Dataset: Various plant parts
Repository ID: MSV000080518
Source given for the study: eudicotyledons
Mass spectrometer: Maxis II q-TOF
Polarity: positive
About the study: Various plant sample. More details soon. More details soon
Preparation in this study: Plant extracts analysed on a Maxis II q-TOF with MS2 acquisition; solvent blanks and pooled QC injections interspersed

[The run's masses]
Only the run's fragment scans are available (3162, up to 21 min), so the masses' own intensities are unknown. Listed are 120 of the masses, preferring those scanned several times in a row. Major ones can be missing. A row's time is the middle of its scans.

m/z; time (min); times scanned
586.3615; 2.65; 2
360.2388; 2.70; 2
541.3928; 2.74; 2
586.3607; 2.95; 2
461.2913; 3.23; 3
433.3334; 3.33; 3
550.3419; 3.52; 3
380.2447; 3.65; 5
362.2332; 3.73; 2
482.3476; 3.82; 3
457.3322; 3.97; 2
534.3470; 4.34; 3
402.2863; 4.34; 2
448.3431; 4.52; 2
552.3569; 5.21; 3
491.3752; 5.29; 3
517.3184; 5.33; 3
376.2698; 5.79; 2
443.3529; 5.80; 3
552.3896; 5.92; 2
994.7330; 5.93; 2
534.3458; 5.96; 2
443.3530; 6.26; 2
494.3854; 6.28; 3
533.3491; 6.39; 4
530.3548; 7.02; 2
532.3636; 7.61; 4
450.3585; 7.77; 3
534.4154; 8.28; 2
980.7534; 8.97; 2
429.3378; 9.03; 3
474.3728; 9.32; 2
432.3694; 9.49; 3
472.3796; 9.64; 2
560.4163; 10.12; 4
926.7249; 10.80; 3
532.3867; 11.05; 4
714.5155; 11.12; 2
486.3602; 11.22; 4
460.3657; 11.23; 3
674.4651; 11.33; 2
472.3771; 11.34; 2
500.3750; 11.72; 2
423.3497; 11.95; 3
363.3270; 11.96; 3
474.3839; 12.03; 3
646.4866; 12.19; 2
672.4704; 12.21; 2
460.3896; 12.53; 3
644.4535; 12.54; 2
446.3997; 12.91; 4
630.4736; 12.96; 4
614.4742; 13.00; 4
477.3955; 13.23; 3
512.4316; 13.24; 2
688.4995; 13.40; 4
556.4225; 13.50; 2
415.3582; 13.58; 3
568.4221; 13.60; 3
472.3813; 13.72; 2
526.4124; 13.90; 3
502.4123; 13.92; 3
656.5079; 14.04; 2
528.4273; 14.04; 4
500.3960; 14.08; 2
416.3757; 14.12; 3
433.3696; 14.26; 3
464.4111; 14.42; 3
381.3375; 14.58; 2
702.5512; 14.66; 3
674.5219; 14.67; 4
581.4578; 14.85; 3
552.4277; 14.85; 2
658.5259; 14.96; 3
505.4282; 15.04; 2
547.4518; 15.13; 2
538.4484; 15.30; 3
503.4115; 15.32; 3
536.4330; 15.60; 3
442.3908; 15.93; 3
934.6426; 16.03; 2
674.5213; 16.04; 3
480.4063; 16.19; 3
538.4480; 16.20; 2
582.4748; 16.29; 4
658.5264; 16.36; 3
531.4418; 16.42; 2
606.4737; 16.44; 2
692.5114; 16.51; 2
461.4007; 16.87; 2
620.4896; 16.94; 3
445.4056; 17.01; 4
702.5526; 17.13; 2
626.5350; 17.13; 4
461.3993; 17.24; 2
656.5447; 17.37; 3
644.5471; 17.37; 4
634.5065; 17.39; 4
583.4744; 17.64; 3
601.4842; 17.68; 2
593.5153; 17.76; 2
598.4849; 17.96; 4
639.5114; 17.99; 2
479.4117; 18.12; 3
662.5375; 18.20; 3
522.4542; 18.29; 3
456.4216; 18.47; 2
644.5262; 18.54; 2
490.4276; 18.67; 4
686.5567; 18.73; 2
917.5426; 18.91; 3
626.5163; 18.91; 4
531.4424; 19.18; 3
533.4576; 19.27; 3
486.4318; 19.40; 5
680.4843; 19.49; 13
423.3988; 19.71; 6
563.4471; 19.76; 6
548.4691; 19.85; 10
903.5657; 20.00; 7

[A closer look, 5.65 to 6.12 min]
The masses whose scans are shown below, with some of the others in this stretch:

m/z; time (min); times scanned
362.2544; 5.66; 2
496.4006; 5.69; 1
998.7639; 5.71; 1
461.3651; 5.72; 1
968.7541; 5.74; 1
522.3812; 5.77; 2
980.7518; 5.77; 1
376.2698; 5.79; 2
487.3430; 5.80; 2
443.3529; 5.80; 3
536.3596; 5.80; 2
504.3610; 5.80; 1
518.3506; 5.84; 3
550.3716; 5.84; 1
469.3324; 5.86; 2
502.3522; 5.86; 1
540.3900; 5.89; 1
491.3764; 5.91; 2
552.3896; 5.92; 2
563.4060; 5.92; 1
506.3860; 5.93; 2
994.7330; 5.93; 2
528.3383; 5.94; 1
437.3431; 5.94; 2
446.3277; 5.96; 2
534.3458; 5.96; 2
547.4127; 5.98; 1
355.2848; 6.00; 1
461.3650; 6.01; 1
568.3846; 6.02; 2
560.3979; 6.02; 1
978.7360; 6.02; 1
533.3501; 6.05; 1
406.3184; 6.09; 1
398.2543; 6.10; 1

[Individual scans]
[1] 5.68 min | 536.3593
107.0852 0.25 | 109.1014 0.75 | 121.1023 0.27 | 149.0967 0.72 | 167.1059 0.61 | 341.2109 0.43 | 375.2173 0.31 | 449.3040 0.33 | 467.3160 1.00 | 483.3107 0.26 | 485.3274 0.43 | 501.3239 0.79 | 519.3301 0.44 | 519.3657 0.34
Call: Ion formula probably C30H50NO7+. Confidence 0.54.
Peak formulas, by exact mass: 519.3301 C30H47O7+ (loss of NH3) | 501.3239 C30H45O6+ (loss of H2O + NH3) | 483.3107 C30H43O5+ (loss of 2 H2O + NH3) | 375.2173 C22H31O5+ | 149.0967 C10H13O+ | 109.1014 C8H13+ | 107.0852 C8H11+

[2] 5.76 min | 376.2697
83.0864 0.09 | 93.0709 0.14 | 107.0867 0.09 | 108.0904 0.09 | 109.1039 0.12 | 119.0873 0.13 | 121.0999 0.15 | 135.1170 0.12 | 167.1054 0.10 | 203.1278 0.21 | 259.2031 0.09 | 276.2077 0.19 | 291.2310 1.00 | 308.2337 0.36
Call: Ion formula probably C19H38NO6+. This scan alone may not settle the call.

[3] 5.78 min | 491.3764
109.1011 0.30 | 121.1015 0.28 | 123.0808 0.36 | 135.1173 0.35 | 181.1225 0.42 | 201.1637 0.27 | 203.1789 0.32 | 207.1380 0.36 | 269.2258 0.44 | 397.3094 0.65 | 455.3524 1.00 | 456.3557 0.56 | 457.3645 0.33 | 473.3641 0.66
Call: C30H51O5+; most likely C30H50O5 as [M+H]+. No structure assigned. Confidence 0.78.
Peak formulas, by exact mass: 473.3641 C30H49O4+ (loss of H2O) | 455.3524 C30H47O3+ (loss of 2 H2O) | 397.3094 C27H41O2+ | 269.2258 C20H29+ | 207.1380 C13H19O2+ | 203.1789 C15H23+ | 201.1637 C15H21+ | 181.1225 C11H17O2+ | 123.0808 C8H11O+ | 109.1011 C8H13+

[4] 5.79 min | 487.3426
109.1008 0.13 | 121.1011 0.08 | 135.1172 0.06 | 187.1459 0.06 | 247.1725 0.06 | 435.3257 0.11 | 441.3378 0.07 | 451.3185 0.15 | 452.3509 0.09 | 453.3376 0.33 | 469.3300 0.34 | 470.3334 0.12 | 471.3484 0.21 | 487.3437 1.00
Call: Ion formula C30H47O5+; adduct and structure open.

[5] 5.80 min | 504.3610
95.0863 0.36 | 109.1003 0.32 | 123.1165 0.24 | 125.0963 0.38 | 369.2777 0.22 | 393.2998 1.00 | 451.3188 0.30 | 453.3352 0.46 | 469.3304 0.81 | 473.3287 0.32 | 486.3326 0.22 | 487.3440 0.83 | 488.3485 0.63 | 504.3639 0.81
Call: Low-mass fragments fit 95.0863 C7H11+. Formula: undetermined. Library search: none.

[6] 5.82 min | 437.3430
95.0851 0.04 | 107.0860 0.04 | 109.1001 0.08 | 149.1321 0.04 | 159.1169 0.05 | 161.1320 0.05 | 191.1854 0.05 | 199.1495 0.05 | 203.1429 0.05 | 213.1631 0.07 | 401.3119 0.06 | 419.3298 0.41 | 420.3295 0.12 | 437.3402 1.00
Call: Ion formula probably C30H45O2+. Confidence 0.87.
Peak formulas, by exact mass: 437.3402 C30H45O2+ (precursor) | 419.3298 C30H43O+ (loss of H2O) | 203.1429 C14H19O+ | 199.1495 C15H19+ | 107.0860 C8H11+ | 95.0851 C7H11+

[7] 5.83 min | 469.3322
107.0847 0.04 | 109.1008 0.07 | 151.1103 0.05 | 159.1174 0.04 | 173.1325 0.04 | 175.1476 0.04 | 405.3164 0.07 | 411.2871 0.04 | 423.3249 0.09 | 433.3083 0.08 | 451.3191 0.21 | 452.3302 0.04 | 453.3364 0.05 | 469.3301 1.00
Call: Ion formula C30H45O4+; adduct and structure open. This scan alone may not settle the call.

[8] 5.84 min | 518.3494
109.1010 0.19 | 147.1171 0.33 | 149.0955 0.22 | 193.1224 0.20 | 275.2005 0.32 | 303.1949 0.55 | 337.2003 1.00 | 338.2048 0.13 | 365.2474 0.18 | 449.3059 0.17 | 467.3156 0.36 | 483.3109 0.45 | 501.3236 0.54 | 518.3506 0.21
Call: C30H48NO6+; most likely C30H44O6 as [M+NH4]+. No structure assigned. Confidence 0.97.
Peak formulas, by exact mass: 518.3506 C30H48NO6+ (precursor) | 501.3236 C30H45O6+ (loss of NH3) | 483.3109 C30H43O5+ (loss of H2O + NH3) | 337.2003 C19H29O5+ | 303.1949 C19H27O3+ | 275.2005 C18H27O2+ | 193.1224 C12H17O2+ | 109.1010 C8H13+

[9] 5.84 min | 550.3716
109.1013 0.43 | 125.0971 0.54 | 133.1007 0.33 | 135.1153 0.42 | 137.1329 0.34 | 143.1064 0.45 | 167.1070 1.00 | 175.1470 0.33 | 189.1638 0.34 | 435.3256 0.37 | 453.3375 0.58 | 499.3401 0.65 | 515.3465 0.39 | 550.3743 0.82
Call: Low-mass fragments fit 137.1329 C10H17+, 125.0971 C8H13O+, 109.1013 C8H13+. Candidate ion formulas, none certain: C29H53NNaO7+ 0.12. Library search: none.

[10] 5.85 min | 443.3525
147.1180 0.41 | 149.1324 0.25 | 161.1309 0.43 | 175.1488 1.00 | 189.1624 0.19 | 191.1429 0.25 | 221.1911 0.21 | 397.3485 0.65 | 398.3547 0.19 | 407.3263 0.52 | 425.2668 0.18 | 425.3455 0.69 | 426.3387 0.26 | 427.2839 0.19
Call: Mass differences fit CH2O2 to 397.3485. Candidate ion formulas, none certain: C29H47O3+ 0.95. Assuming C29H47O3+: peaks explained: 425.3455 C29H45O2+, 397.3485 C28H45O+, 221.1911 C15H25O+, 191.1429 C13H19O+. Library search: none.

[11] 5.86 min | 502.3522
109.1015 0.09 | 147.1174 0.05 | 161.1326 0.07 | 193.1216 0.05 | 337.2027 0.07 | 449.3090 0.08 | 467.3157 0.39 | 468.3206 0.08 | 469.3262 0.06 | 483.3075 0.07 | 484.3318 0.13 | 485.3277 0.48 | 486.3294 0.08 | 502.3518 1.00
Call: Ion formula probably C30H48NO5+. Confidence 0.57.
Peak formulas, by exact mass: 502.3518 C30H48NO5+ (precursor) | 485.3277 C30H45O5+ (loss of NH3) | 467.3157 C30H43O4+ (loss of H2O + NH3) | 449.3090 C30H41O3+ (loss of 2 H2O + NH3) | 337.2027 C19H29O5+ | 109.1015 C8H13+

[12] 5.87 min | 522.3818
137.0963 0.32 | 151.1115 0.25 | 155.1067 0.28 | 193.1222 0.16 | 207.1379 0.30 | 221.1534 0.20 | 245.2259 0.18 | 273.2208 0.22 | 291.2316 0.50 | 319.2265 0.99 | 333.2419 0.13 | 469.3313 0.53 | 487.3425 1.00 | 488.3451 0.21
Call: C30H52NO6+; most likely C30H48O6 as [M+NH4]+. No structure assigned. This scan alone may not settle the call. Confidence 0.86.
Peak formulas, by exact mass: 487.3425 C30H47O5+ (loss of H2O + NH3) | 469.3313 C30H45O4+ (loss of 2 H2O + NH3) | 333.2419 C21H33O3+ | 319.2265 C20H31O3+ | 291.2316 C19H31O2+ | 273.2208 C19H29O+ | 245.2259 C18H29+ | 221.1534 C14H21O2+ | 207.1379 C13H19O2+ | 193.1222 C12H17O2+ | 155.1067 C9H15O2+ | 151.1115 C10H15O+ | 137.0963 C9H13O+

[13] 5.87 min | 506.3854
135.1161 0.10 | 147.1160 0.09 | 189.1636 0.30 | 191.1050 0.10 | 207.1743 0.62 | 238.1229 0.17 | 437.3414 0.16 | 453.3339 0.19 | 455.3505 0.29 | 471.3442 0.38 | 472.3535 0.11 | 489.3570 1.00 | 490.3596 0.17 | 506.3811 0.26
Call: C30H52NO5+; most likely C30H48O5 as [M+NH4]+. No structure assigned. Confidence 0.95.
Peak formulas, by exact mass: 506.3811 C30H52NO5+ (precursor) | 489.3570 C30H49O5+ (loss of NH3) | 472.3535 C30H48O4+• | 238.1229 C16H16NO+ | 207.1743 C14H23O+ | 189.1636 C14H21+

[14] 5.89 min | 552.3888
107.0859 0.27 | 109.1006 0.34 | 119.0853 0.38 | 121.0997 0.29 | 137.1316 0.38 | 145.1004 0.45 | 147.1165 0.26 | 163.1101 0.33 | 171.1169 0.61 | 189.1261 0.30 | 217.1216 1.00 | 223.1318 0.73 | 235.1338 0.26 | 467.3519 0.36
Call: C31H54NO7+; most likely C31H50O7 as [M+NH4]+. No structure assigned.

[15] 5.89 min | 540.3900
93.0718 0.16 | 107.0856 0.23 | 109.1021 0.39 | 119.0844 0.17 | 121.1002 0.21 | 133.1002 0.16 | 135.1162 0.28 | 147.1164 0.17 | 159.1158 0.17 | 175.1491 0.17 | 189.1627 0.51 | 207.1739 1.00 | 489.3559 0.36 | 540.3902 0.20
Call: C30H54NO7+; most likely C30H50O7 as [M+NH4]+. No structure assigned. This scan alone may not settle the call. Confidence 0.84.
Peak formulas, by exact mass: 540.3902 C30H54NO7+ (precursor) | 207.1739 C14H23O+ | 109.1021 C8H13+ | 107.0856 C8H11+

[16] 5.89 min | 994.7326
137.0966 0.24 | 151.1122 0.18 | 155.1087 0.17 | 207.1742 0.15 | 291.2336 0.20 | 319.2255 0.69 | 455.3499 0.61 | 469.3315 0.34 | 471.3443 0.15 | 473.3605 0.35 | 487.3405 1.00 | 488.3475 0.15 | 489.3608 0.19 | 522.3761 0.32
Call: Formula: undetermined. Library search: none.

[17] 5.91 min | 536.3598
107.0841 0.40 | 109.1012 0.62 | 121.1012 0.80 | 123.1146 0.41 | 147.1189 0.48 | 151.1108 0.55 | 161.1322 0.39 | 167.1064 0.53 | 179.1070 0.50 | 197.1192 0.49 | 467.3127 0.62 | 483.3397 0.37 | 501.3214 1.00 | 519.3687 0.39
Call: Ion formula probably C30H50NO7+. Confidence 0.57.
Peak formulas, by exact mass: 501.3214 C30H45O6+ (loss of H2O + NH3) | 197.1192 C11H17O3+ | 179.1070 C11H15O2+ | 167.1064 C10H15O2+ | 109.1012 C8H13+

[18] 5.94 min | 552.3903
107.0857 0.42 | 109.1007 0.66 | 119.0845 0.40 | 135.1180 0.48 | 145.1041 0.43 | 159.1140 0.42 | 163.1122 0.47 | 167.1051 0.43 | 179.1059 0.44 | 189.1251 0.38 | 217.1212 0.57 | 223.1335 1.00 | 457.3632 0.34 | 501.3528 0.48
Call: Low-mass fragments fit 107.0857 C8H11+. Formula: undetermined. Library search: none.

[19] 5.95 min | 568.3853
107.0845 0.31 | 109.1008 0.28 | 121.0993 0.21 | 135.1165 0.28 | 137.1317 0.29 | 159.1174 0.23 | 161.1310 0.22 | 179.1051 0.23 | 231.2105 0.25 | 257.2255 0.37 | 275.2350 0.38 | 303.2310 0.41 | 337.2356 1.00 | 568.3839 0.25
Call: Formula: undetermined. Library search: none.

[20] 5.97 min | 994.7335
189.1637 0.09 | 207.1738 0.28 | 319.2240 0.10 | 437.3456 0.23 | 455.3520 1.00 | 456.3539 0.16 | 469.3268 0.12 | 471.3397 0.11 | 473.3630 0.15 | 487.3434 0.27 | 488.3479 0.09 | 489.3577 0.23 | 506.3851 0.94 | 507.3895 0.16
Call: Ion formula probably C53H105NO13P+. Confidence 0.54.
Peak formulas, by exact mass: 506.3851 C30H52NO5+ | 489.3577 C30H49O5+ | 473.3630 C30H49O4+ | 437.3456 C30H45O2+ | 207.1738 C14H23O+ | 189.1637 C14H21+

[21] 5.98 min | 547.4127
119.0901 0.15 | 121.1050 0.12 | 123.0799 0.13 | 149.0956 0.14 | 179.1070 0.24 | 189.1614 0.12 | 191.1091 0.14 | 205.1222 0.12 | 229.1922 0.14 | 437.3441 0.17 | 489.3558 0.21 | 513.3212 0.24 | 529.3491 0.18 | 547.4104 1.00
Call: Ion formula C32H55N2O5+; adduct and structure open. Another ion of the same compound would help confirm this.

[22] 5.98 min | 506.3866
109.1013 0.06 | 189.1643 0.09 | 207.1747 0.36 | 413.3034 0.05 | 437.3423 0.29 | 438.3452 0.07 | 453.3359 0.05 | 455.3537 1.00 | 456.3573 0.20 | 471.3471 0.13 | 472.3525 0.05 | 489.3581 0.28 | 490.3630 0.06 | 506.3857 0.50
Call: C30H52NO5+; most likely C30H48O5 as [M+NH4]+. No structure assigned.

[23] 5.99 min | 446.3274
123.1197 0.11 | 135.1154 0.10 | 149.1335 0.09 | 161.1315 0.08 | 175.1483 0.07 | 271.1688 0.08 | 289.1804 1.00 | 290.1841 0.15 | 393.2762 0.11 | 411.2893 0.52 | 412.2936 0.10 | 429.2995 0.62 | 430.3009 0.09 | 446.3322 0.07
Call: C27H44NO4+; most likely C27H40O4 as [M+NH4]+. No structure assigned. Confidence 0.96.
Peak formulas, by exact mass: 446.3322 C27H44NO4+ (precursor) | 429.2995 C27H41O4+ (loss of NH3) | 411.2893 C27H39O3+ (loss of H2O + NH3) | 289.1804 C18H25O3+ | 271.1688 C18H23O2+

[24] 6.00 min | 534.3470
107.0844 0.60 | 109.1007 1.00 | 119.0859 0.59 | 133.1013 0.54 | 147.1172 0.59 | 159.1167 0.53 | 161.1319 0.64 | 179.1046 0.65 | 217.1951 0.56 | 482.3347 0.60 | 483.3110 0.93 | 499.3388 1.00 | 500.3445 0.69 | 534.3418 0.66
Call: Low-mass fragments fit 119.0859 C9H11+. Formula: undetermined. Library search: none.

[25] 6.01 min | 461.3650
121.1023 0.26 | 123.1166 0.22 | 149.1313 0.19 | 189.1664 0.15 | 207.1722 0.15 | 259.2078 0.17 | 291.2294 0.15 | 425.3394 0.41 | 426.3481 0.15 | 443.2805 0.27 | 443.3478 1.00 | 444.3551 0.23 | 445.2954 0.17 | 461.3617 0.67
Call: Ion formula probably C29H49O4+.

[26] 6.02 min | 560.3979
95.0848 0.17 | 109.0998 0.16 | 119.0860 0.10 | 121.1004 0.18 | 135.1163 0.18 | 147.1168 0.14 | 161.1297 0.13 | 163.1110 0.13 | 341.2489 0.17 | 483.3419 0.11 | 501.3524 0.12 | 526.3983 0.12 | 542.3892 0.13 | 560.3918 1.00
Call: Level 4: C33H54NO6+.
Peak formulas, by exact mass: 560.3918 C33H54NO6+ (precursor) | 542.3892 C33H52NO5+ (loss of H2O) | 341.2489 C23H33O2+ | 119.0860 C9H11+

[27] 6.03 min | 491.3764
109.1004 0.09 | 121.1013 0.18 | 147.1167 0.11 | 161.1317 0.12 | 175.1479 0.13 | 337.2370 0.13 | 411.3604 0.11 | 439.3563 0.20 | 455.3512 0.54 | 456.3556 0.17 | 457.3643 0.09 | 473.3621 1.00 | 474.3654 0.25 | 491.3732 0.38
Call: Ion formula probably C30H51O5+. Confidence 0.76.
Peak formulas, by exact mass: 491.3732 C30H51O5+ (precursor) | 473.3621 C30H49O4+ (loss of H2O) | 455.3512 C30H47O3+ (loss of 2 H2O) | 337.2370 C20H33O4+

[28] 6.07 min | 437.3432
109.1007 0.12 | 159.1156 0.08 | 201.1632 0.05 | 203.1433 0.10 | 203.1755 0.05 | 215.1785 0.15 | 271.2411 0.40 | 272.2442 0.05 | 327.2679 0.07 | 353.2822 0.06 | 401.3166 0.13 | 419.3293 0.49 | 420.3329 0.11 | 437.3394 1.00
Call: Formula: undetermined. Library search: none.

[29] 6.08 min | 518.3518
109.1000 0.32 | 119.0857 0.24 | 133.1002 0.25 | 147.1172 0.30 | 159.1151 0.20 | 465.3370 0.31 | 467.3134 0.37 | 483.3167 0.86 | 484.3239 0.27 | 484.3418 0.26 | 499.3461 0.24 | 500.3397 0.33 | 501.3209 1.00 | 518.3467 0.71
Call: Ion formula C30H48NO6+; adduct and structure open. This scan alone may not settle the call.

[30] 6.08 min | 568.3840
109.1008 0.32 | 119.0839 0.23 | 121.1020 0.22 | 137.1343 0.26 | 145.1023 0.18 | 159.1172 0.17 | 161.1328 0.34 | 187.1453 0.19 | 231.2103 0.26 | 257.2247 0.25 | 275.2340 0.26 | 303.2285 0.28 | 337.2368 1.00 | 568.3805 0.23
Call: Low-mass fragments fit 145.1023 C11H13+. Formula: undetermined. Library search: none.

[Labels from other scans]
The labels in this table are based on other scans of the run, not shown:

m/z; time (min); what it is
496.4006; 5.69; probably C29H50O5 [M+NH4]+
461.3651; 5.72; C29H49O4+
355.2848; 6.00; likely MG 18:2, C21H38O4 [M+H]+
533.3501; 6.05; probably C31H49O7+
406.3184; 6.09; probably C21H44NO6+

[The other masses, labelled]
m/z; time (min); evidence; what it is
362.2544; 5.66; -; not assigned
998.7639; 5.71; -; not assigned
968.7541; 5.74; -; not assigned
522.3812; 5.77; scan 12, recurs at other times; probably C30H48O6 [M+NH4]+ (perhaps background, or a peak's tail)
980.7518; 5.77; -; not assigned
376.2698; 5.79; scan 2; tentatively C19H38NO6+
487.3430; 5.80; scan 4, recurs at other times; probably C30H47O5+ (perhaps background, or a peak's tail)
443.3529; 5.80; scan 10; not assigned
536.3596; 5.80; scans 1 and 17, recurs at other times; tentatively C30H50NO7+ (perhaps background, or a peak's tail)
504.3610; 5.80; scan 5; not assigned
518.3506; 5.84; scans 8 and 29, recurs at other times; probably C30H44O6 [M+NH4]+ (perhaps background, or a peak's tail)
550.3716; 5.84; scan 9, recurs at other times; not assigned (perhaps background, or a peak's tail)
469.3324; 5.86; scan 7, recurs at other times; probably C30H45O4+ (perhaps background, or a peak's tail)
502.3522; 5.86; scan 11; tentatively C30H48NO5+
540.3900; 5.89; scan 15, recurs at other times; probably C30H50O7 [M+NH4]+ (perhaps background, or a peak's tail)
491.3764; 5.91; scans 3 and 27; probably C30H50O5 [M+H]+
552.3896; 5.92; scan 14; probably C31H50O7 [M+NH4]+
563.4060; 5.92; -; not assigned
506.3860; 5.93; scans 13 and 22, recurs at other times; probably C30H48O5 [M+NH4]+ (perhaps background, or a peak's tail)
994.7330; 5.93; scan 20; tentatively C53H105NO13P+
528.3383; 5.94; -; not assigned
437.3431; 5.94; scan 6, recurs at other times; tentatively C30H45O2+ (perhaps background, or a peak's tail)
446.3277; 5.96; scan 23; probably C27H40O4 [M+NH4]+
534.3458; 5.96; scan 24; not assigned
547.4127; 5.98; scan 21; probably C32H55N2O5+
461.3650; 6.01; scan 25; tentatively C29H49O4+
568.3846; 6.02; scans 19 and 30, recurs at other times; not assigned (perhaps background, or a peak's tail)
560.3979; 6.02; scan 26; C33H54NO6+
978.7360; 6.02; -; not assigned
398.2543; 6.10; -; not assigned